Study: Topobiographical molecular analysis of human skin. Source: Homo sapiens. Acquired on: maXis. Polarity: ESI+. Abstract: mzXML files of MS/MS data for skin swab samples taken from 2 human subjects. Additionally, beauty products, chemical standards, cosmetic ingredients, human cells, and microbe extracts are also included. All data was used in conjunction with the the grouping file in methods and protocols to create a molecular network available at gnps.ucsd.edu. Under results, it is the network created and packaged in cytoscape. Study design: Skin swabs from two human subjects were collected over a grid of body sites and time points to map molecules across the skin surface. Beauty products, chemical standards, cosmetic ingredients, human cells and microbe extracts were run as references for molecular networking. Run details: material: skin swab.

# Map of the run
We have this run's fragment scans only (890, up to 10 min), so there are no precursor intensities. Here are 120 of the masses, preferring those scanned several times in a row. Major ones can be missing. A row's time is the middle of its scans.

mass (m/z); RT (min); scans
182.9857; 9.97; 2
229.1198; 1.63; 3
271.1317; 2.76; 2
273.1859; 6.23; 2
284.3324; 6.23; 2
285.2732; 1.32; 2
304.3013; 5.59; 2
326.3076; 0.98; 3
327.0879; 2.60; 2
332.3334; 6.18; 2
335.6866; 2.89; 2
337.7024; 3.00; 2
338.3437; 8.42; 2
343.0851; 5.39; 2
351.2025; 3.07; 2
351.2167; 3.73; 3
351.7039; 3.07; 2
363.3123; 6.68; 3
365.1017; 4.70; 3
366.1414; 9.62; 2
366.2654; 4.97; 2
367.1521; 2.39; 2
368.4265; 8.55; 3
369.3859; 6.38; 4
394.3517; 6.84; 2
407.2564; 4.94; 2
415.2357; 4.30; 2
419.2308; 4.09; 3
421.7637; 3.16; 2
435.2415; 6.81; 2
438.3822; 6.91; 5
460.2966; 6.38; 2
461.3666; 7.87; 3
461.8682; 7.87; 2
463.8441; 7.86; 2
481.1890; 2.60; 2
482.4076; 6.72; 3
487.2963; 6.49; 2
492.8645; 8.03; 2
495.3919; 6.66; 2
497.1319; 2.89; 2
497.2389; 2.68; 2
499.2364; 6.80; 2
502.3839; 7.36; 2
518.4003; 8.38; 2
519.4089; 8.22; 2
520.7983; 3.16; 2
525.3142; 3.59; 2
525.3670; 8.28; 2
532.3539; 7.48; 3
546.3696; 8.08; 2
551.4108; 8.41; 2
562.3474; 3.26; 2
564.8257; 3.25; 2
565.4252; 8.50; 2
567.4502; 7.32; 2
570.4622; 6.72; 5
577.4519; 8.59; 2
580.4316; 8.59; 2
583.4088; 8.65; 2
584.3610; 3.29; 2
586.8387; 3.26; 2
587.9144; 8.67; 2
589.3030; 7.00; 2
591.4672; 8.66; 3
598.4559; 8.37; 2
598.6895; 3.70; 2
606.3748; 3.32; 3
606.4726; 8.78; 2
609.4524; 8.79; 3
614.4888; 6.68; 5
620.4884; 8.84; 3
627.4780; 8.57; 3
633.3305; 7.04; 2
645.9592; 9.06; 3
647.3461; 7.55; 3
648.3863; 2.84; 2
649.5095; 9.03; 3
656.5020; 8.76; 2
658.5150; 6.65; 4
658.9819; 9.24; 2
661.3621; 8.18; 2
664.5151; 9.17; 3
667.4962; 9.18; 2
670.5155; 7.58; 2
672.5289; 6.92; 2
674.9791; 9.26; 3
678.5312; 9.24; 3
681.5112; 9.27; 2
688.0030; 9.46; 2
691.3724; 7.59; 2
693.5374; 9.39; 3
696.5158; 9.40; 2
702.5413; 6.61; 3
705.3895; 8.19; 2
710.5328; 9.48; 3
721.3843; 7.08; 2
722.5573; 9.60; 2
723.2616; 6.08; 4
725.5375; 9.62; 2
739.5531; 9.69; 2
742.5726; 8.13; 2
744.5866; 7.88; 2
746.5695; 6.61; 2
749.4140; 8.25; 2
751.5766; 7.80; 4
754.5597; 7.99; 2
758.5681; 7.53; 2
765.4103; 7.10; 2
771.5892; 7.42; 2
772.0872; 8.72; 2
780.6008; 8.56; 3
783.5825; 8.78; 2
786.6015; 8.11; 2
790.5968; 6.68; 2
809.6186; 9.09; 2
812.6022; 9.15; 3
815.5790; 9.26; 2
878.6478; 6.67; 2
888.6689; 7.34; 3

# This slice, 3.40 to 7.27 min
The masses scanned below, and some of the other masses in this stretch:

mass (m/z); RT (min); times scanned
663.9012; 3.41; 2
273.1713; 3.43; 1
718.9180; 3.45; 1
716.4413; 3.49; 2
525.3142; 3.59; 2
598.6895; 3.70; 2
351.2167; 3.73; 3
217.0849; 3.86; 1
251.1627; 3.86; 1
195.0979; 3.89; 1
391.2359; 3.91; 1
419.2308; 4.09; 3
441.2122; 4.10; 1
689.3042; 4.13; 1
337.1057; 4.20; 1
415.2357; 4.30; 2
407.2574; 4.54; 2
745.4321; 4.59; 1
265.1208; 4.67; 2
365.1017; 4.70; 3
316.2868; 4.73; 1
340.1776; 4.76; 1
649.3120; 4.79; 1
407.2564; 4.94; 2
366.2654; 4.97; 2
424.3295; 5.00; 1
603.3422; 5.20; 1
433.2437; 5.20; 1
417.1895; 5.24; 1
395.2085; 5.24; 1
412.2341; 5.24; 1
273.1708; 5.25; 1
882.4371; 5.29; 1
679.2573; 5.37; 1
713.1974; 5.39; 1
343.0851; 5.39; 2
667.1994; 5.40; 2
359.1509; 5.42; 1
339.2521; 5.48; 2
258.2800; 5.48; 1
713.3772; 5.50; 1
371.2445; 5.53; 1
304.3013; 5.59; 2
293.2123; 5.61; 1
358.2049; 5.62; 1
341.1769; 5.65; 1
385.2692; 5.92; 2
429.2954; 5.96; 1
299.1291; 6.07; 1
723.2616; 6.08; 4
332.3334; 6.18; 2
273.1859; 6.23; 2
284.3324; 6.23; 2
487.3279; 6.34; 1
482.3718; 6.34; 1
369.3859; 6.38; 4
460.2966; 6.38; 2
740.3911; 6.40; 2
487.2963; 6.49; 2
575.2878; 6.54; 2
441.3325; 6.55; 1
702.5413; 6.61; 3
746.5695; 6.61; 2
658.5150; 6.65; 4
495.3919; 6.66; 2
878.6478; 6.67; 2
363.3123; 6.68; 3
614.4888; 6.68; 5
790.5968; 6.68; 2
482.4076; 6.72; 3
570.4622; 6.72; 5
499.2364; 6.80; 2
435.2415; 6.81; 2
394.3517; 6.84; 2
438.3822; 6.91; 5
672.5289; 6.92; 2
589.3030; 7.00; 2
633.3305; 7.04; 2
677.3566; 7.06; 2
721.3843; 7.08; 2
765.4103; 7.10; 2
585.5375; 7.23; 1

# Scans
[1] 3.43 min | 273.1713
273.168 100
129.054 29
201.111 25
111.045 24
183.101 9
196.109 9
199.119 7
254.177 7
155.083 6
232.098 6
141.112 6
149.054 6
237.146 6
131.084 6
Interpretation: Ion formula probably C14H25O5+. A better scan would help confirm this.
Peaks:
- 111.045 = C6H7O2+
- 129.054 = C6H9O3+
- 131.084 = C10H11+
- 155.083 = C12H11+
- 183.101 = C10H15O3+ loss of C4H10O2
- 201.111 = C10H17O4+ loss of C4H8O
- 237.146 = C14H21O3+ loss of 2 H2O
- 273.168 = precursor

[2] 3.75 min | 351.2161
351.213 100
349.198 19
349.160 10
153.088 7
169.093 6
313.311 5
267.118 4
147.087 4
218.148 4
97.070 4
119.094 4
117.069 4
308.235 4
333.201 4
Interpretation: Ion formula probably C18H32NaO5+. This ion alone may not settle the call.

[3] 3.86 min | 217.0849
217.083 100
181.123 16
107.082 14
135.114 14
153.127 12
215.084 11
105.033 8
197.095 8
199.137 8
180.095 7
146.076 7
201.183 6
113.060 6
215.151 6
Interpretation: Ion formula probably C11H14NaO3+. This ion alone may not settle the call.

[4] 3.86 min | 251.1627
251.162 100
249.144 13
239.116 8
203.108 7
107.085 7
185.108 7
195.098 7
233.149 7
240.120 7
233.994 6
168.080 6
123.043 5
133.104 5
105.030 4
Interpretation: Ion formula probably C15H23O3+. A better scan would help confirm this.

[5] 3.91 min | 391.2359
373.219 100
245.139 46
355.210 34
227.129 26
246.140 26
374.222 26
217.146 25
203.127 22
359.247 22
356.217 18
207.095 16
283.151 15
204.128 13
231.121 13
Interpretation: Ion formula probably C19H35O8+.
Peaks:
- 203.127 = C10H19O4+
- 227.129 = C12H19O4+
- 231.121 = C11H19O5+
- 245.139 = C12H21O5+
- 355.210 = C19H31O6+ loss of 2 H2O
- 373.219 = C19H33O7+ loss of H2O

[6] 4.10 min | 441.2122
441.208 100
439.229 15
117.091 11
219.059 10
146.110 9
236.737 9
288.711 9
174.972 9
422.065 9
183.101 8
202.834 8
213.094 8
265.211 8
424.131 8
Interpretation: Ion formula probably C20H34NaO9+. This ion alone may not settle the call.

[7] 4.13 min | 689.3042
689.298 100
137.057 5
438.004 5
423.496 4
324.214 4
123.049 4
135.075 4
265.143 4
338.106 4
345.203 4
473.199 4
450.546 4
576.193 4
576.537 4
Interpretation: Ion formula probably C30H50NaO16+. This ion alone may not settle the call.

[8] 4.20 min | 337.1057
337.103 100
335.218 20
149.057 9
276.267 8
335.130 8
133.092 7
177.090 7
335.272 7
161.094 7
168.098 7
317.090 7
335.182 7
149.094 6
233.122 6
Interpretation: Ion formula probably C18H18NaO5+. This ion alone may not settle the call.

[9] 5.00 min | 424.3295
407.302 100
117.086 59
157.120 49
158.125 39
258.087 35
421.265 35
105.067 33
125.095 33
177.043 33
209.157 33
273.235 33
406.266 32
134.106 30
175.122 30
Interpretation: Ion formula probably C21H46NO7+. A better scan would help confirm this.

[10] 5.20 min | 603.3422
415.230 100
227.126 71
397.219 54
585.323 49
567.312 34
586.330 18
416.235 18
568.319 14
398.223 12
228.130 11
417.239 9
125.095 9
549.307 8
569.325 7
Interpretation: Ion formula probably C30H51O12+.
Peaks:
- 125.095 = C8H13O+
- 227.126 = C12H19O4+
- 397.219 = C21H33O7+
- 415.230 = C21H35O8+
- 549.307 = C30H45O9+ loss of 3 H2O
- 567.312 = C30H47O10+ loss of 2 H2O
- 585.323 = C30H49O11+ loss of H2O

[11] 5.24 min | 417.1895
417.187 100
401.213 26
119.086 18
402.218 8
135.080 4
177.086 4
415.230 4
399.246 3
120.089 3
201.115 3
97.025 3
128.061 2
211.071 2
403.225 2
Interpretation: Ion formula probably C23H29O7+. A better scan would help confirm this.

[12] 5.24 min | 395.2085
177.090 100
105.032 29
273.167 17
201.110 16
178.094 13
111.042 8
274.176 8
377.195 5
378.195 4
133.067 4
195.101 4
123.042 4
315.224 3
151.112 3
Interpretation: Ion formula probably C21H31O7+.
Peaks:
- 105.032 = C7H5O+
- 111.042 = C6H7O2+
- 177.090 = C11H13O2+
- 201.110 = C10H17O4+
- 273.167 = C14H25O5+
- 377.195 = C21H29O6+ loss of H2O

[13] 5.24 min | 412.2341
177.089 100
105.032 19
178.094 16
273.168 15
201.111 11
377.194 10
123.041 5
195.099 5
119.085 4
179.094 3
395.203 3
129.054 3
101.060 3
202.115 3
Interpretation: Likely formula C21H30O7 ([M+NH4]+, ion C21H34NO7+).
Peaks:
- 105.032 = C7H5O+
- 177.089 = C11H13O2+
- 195.099 = C11H15O3+
- 201.111 = C10H17O4+
- 273.168 = C14H25O5+
- 377.194 = C21H29O6+ loss of H2O + NH3

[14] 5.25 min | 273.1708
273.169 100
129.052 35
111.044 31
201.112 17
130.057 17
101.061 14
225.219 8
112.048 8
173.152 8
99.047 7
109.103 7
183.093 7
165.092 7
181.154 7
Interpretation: Ion formula probably C14H25O5+. A better scan would help confirm this.

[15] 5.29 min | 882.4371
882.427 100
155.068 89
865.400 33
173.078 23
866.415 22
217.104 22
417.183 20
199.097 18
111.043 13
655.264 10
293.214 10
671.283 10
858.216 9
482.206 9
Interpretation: Likely formula C40H64O20 ([M+NH4]+, ion C40H68NO20+). A better scan would help confirm this.
Peaks:
- 111.043 = C6H7O2+
- 155.068 = C8H11O3+
- 173.078 = C8H13O4+
- 217.104 = C10H17O5+
- 417.183 = C30H25O2+
- 655.264 = C24H47O20+
- 865.400 = C40H65O20+ loss of NH3
- 882.427 = precursor

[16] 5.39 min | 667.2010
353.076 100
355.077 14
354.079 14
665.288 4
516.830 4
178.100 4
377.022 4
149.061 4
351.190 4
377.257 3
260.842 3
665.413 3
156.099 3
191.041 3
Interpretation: Ion formula probably C32H36NaO14+. A better scan would help confirm this.

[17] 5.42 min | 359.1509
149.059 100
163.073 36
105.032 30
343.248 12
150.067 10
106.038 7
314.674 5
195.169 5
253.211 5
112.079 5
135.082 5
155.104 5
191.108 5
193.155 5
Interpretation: Likely Triethylene glycol dibenzoate, O=C(OCCOCCOCCOC(=O)c1ccccc1)c1ccccc1 (C20H22O6, [M+H]+).
Possible structures for C20H22O6 [M+H]+ (probability):
- Triethylene glycol dibenzoate, O=C(OCCOCCOCCOC(=O)c1ccccc1)c1ccccc1 0.79
- not listed 0.21
Peaks:
- 105.032 = C7H5O+ benzoyl
- 149.059 = C9H9O2+
- 163.073 = C10H11O2+
- 191.108 = C12H15O2+

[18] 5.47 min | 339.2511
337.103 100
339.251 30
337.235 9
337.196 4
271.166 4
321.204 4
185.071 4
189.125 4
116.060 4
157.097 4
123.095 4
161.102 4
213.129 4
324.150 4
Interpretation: Ion formula probably C18H36NaO4+. A better scan would help confirm this. Much of the strong signal is not assigned to this ion.

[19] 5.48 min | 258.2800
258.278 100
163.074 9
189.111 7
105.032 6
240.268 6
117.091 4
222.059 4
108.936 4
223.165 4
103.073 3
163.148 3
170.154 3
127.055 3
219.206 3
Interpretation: Ion formula probably C16H36NO+. A better scan would help confirm this.

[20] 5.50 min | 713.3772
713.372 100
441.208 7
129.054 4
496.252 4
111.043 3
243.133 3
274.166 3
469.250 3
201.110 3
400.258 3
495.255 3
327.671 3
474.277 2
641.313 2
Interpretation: Ion formula probably C34H58NaO14+. This ion alone may not settle the call.
Peaks:
- 129.054 = C6H9O3+
- 243.133 = C14H20NaO2+
- 713.372 = precursor

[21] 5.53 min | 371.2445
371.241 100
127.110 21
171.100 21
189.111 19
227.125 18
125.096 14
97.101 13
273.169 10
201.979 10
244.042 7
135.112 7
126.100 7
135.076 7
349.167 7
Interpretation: Ion formula probably C20H35O6+. A better scan would help confirm this.

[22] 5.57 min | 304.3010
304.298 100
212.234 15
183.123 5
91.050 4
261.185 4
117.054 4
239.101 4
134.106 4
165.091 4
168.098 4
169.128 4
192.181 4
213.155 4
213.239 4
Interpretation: [M]+ of C21H38N; a weak lead is Benzododecinium, CCCCCCCCCCCC[N+](C)(C)Cc1ccccc1 or something close to it.

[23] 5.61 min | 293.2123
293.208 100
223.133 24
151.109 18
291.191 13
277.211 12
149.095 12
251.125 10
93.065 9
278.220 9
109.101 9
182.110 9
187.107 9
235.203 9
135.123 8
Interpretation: Ion formula probably C18H29O3+. A better scan would help confirm this.

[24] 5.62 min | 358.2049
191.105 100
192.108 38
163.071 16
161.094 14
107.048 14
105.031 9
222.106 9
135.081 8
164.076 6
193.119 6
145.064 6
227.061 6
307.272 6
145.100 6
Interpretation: [M+NH4]+ of C21H24O4; a weak lead is Bisphenol A diglycidyl ether, CC(C)(c1ccc(OCC2CO2)cc1)c1ccc(OCC2CO2)cc1 or something close to it.
Possible structures for C21H24O4 [M+NH4]+ (probability):
- Bisphenol A diglycidyl ether, CC(C)(c1ccc(OCC2CO2)cc1)c1ccc(OCC2CO2)cc1 0.34
- not listed 0.66
Peaks:
- 105.031 = C7H5O+
- 107.048 = C7H7O+
- 135.081 = C9H11O+
- 145.064 = C10H9O+
- 145.100 = C11H13+
- 161.094 = C11H13O+
- 191.105 = C12H15O2+

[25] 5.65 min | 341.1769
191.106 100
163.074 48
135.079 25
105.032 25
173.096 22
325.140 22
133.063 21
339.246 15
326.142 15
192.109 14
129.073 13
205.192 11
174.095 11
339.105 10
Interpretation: Elutes with scan 24, and the two masses fit one molecule, C21H24O4, as [M+NH4]+ there and [M+H]+ here. [M+H]+ of C21H24O4; a weak lead is Bisphenol A diglycidyl ether, CC(C)(c1ccc(OCC2CO2)cc1)c1ccc(OCC2CO2)cc1 or something close to it.
Possible structures for C21H24O4 [M+H]+ (probability):
- Bisphenol A diglycidyl ether, CC(C)(c1ccc(OCC2CO2)cc1)c1ccc(OCC2CO2)cc1 0.25
- CC(C)(c1ccc(OCC2CO2)cc1)c1ccc(OC2CCO2)cc1 0.07
- CC(C)(c1ccc(OCC2CO2)cc1)c1ccc(OC2COC2)cc1 0.03
- CC(C)(c1ccc(OCC2CO2)cc1)c1ccc(C2COOC2)cc1 0.03
- not listed 0.62
Peaks:
- 105.032 = C7H5O+
- 133.063 = C9H9O+
- 135.079 = C9H11O+
- 163.074 = C10H11O2+
- 173.096 = C12H13O+
- 191.106 = C12H15O2+
- 325.140 = C20H21O4+ loss of CH4

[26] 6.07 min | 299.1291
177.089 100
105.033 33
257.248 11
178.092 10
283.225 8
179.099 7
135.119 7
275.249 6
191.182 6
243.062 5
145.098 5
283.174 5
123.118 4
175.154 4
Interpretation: Likely formula C18H18O4 ([M+H]+, ion C18H19O4+). Class: Benzene and substituted derivatives.
Possible structures for C18H18O4 [M+H]+ (probability):
- 4-benzoyloxybutyl benzoate, O=C(OCCCCOC(=O)c1ccccc1)c1ccccc1 0.17
- 3-benzoyloxybutyl benzoate, CC(CCOC(=O)c1ccccc1)OC(=O)c1ccccc1 0.09
- 3-benzoyloxybutan-2-yl benzoate, CC(OC(=O)c1ccccc1)C(C)OC(=O)c1ccccc1 0.05
- 2-benzoyloxybutyl benzoate, CCC(COC(=O)c1ccccc1)OC(=O)c1ccccc1 0.05
- not listed 0.64
Peaks:
- 105.033 = C7H5O+
- 177.089 = C11H13O2+
- 243.062 = C14H11O4+ loss of C4H8

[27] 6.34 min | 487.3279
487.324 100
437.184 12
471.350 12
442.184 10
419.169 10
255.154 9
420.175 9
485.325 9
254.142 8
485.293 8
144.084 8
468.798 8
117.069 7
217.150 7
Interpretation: Ion formula probably C24H48NaO8+. This ion alone may not settle the call.

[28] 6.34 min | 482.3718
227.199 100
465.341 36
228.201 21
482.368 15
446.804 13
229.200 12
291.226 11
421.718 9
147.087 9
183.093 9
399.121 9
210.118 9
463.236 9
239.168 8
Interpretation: [M+NH4]+ of C24H48O8; a weak lead is CCCCCCCCCCCC(=O)OCCOCCOCCOCCOCCOCCO or something close to it. A better scan would help confirm this.
Peaks:
- 227.199 = C14H27O2+
- 465.341 = C24H49O8+ loss of NH3
- 482.368 = precursor

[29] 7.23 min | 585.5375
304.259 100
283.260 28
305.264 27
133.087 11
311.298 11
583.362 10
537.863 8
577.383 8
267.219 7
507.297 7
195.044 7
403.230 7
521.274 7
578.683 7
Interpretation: Ion formula probably C36H70N2NaO2+. This ion alone may not settle the call.
Peaks:
- 283.260 = C18H35O2+

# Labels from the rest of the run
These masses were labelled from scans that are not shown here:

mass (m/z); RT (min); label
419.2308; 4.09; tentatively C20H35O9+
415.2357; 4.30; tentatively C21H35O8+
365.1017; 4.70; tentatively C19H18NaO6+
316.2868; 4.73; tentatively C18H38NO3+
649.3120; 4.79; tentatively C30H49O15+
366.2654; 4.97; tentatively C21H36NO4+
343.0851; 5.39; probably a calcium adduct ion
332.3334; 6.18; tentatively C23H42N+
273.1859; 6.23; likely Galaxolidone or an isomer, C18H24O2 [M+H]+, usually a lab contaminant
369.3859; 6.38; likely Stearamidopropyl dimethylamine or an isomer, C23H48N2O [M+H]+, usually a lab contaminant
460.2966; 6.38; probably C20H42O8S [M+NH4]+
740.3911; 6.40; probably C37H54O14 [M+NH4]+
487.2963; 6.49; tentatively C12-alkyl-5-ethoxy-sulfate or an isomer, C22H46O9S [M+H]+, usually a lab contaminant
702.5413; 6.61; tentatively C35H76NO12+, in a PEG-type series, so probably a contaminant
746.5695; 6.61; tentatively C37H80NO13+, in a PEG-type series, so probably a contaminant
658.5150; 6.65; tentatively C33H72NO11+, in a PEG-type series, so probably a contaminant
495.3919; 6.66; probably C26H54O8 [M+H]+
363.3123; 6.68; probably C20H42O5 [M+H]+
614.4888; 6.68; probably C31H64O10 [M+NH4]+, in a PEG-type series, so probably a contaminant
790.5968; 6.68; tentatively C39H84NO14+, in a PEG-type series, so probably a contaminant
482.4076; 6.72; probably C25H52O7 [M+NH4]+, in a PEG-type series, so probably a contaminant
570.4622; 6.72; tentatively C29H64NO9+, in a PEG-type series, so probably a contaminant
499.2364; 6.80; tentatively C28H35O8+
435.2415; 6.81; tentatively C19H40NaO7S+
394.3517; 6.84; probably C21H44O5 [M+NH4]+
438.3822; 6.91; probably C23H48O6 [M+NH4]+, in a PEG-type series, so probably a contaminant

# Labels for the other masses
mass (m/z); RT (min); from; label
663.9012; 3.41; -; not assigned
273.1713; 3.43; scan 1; tentatively C14H25O5+
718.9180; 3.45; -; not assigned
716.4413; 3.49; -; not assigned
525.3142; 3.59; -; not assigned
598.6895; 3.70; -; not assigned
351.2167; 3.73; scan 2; tentatively C18H32NaO5+
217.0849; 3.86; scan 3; tentatively C11H14NaO3+
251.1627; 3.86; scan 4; tentatively C15H23O3+
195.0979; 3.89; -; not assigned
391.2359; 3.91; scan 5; tentatively C19H35O8+
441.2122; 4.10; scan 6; tentatively C20H34NaO9+
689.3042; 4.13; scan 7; tentatively C30H50NaO16+
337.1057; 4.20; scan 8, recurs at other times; tentatively C18H18NaO5+ (perhaps background, or a peak's tail)
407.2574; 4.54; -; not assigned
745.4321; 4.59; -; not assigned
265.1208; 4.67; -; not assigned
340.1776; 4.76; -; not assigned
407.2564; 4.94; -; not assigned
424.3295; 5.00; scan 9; tentatively C21H46NO7+
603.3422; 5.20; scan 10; tentatively C30H51O12+
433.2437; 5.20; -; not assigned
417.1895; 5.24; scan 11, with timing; tentatively C23H29O7+, though it may just be [M+Na]+ of the molecule that gives 412.2341 (C21H30O7)
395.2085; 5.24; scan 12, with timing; probably [M+H]+ of the molecule that gives 412.2341 (C21H30O7)
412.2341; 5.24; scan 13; probably C21H30O7 [M+NH4]+
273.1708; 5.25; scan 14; tentatively C14H25O5+
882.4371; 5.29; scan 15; probably C40H64O20 [M+NH4]+
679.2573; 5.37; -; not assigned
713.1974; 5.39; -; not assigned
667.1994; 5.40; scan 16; tentatively C32H36NaO14+
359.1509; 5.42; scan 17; likely Triethylene glycol dibenzoate, C20H22O6 [M+H]+, usually a lab contaminant
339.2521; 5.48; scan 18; tentatively C18H36NaO4+ (the spectrum may be mixed)
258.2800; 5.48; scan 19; tentatively C16H36NO+
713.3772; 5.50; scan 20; tentatively C34H58NaO14+
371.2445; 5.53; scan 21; tentatively C20H35O6+
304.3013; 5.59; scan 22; tentatively Benzododecinium or an isomer, C21H38N [M]+, usually a lab contaminant
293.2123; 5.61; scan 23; tentatively C18H29O3+
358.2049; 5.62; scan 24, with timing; probably [M+NH4]+ of the molecule that gives 341.1769 (tentatively Bisphenol A diglycidyl ether or an isomer), usually a lab contaminant
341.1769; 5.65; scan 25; tentatively Bisphenol A diglycidyl ether or an isomer, C21H24O4 [M+H]+, usually a lab contaminant
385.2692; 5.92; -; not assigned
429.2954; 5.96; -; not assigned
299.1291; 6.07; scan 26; probably C18H18O4 [M+H]+
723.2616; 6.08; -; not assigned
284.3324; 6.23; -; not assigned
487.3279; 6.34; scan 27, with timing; probably [M+Na]+ of the molecule that gives 482.3718 (tentatively CCCCCCCCCCCC(=O)OCCOCCOCCOCCOCCOCCO or an isomer), usually a lab contaminant
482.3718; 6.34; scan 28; tentatively CCCCCCCCCCCC(=O)OCCOCCOCCOCCOCCOCCO or an isomer, C24H48O8 [M+NH4]+, usually a lab contaminant
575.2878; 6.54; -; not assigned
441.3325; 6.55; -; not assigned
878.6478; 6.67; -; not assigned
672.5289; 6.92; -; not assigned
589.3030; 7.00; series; likely an ethoxylated polymer, in a series with steps of C2H4O
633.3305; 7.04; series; likely an ethoxylated polymer, in a series with steps of C2H4O
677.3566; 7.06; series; likely an ethoxylated polymer, in a series with steps of C2H4O
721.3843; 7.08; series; likely an ethoxylated polymer, in a series with steps of C2H4O
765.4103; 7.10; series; likely an ethoxylated polymer, in a series with steps of C2H4O
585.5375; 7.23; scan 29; tentatively C36H70N2NaO2+

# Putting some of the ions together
- At 5.24 min, 2 masses probably come from one molecule, C21H30O7: 412.2341 [M+NH4]+ and 395.2085 [M+H]+.
- At 5.65 min, 2 masses probably come from one molecule, tentatively Bisphenol A diglycidyl ether or an isomer (C21H24O4), usually a lab contaminant: 341.1769 [M+H]+ and 358.2049 [M+NH4]+.
- At 6.34 min, 2 masses probably come from one molecule, tentatively CCCCCCCCCCCC(=O)OCCOCCOCCOCCOCCOCCO or an isomer (C24H48O8), usually a lab contaminant: 482.3718 [M+NH4]+ and 487.3279 [M+Na]+.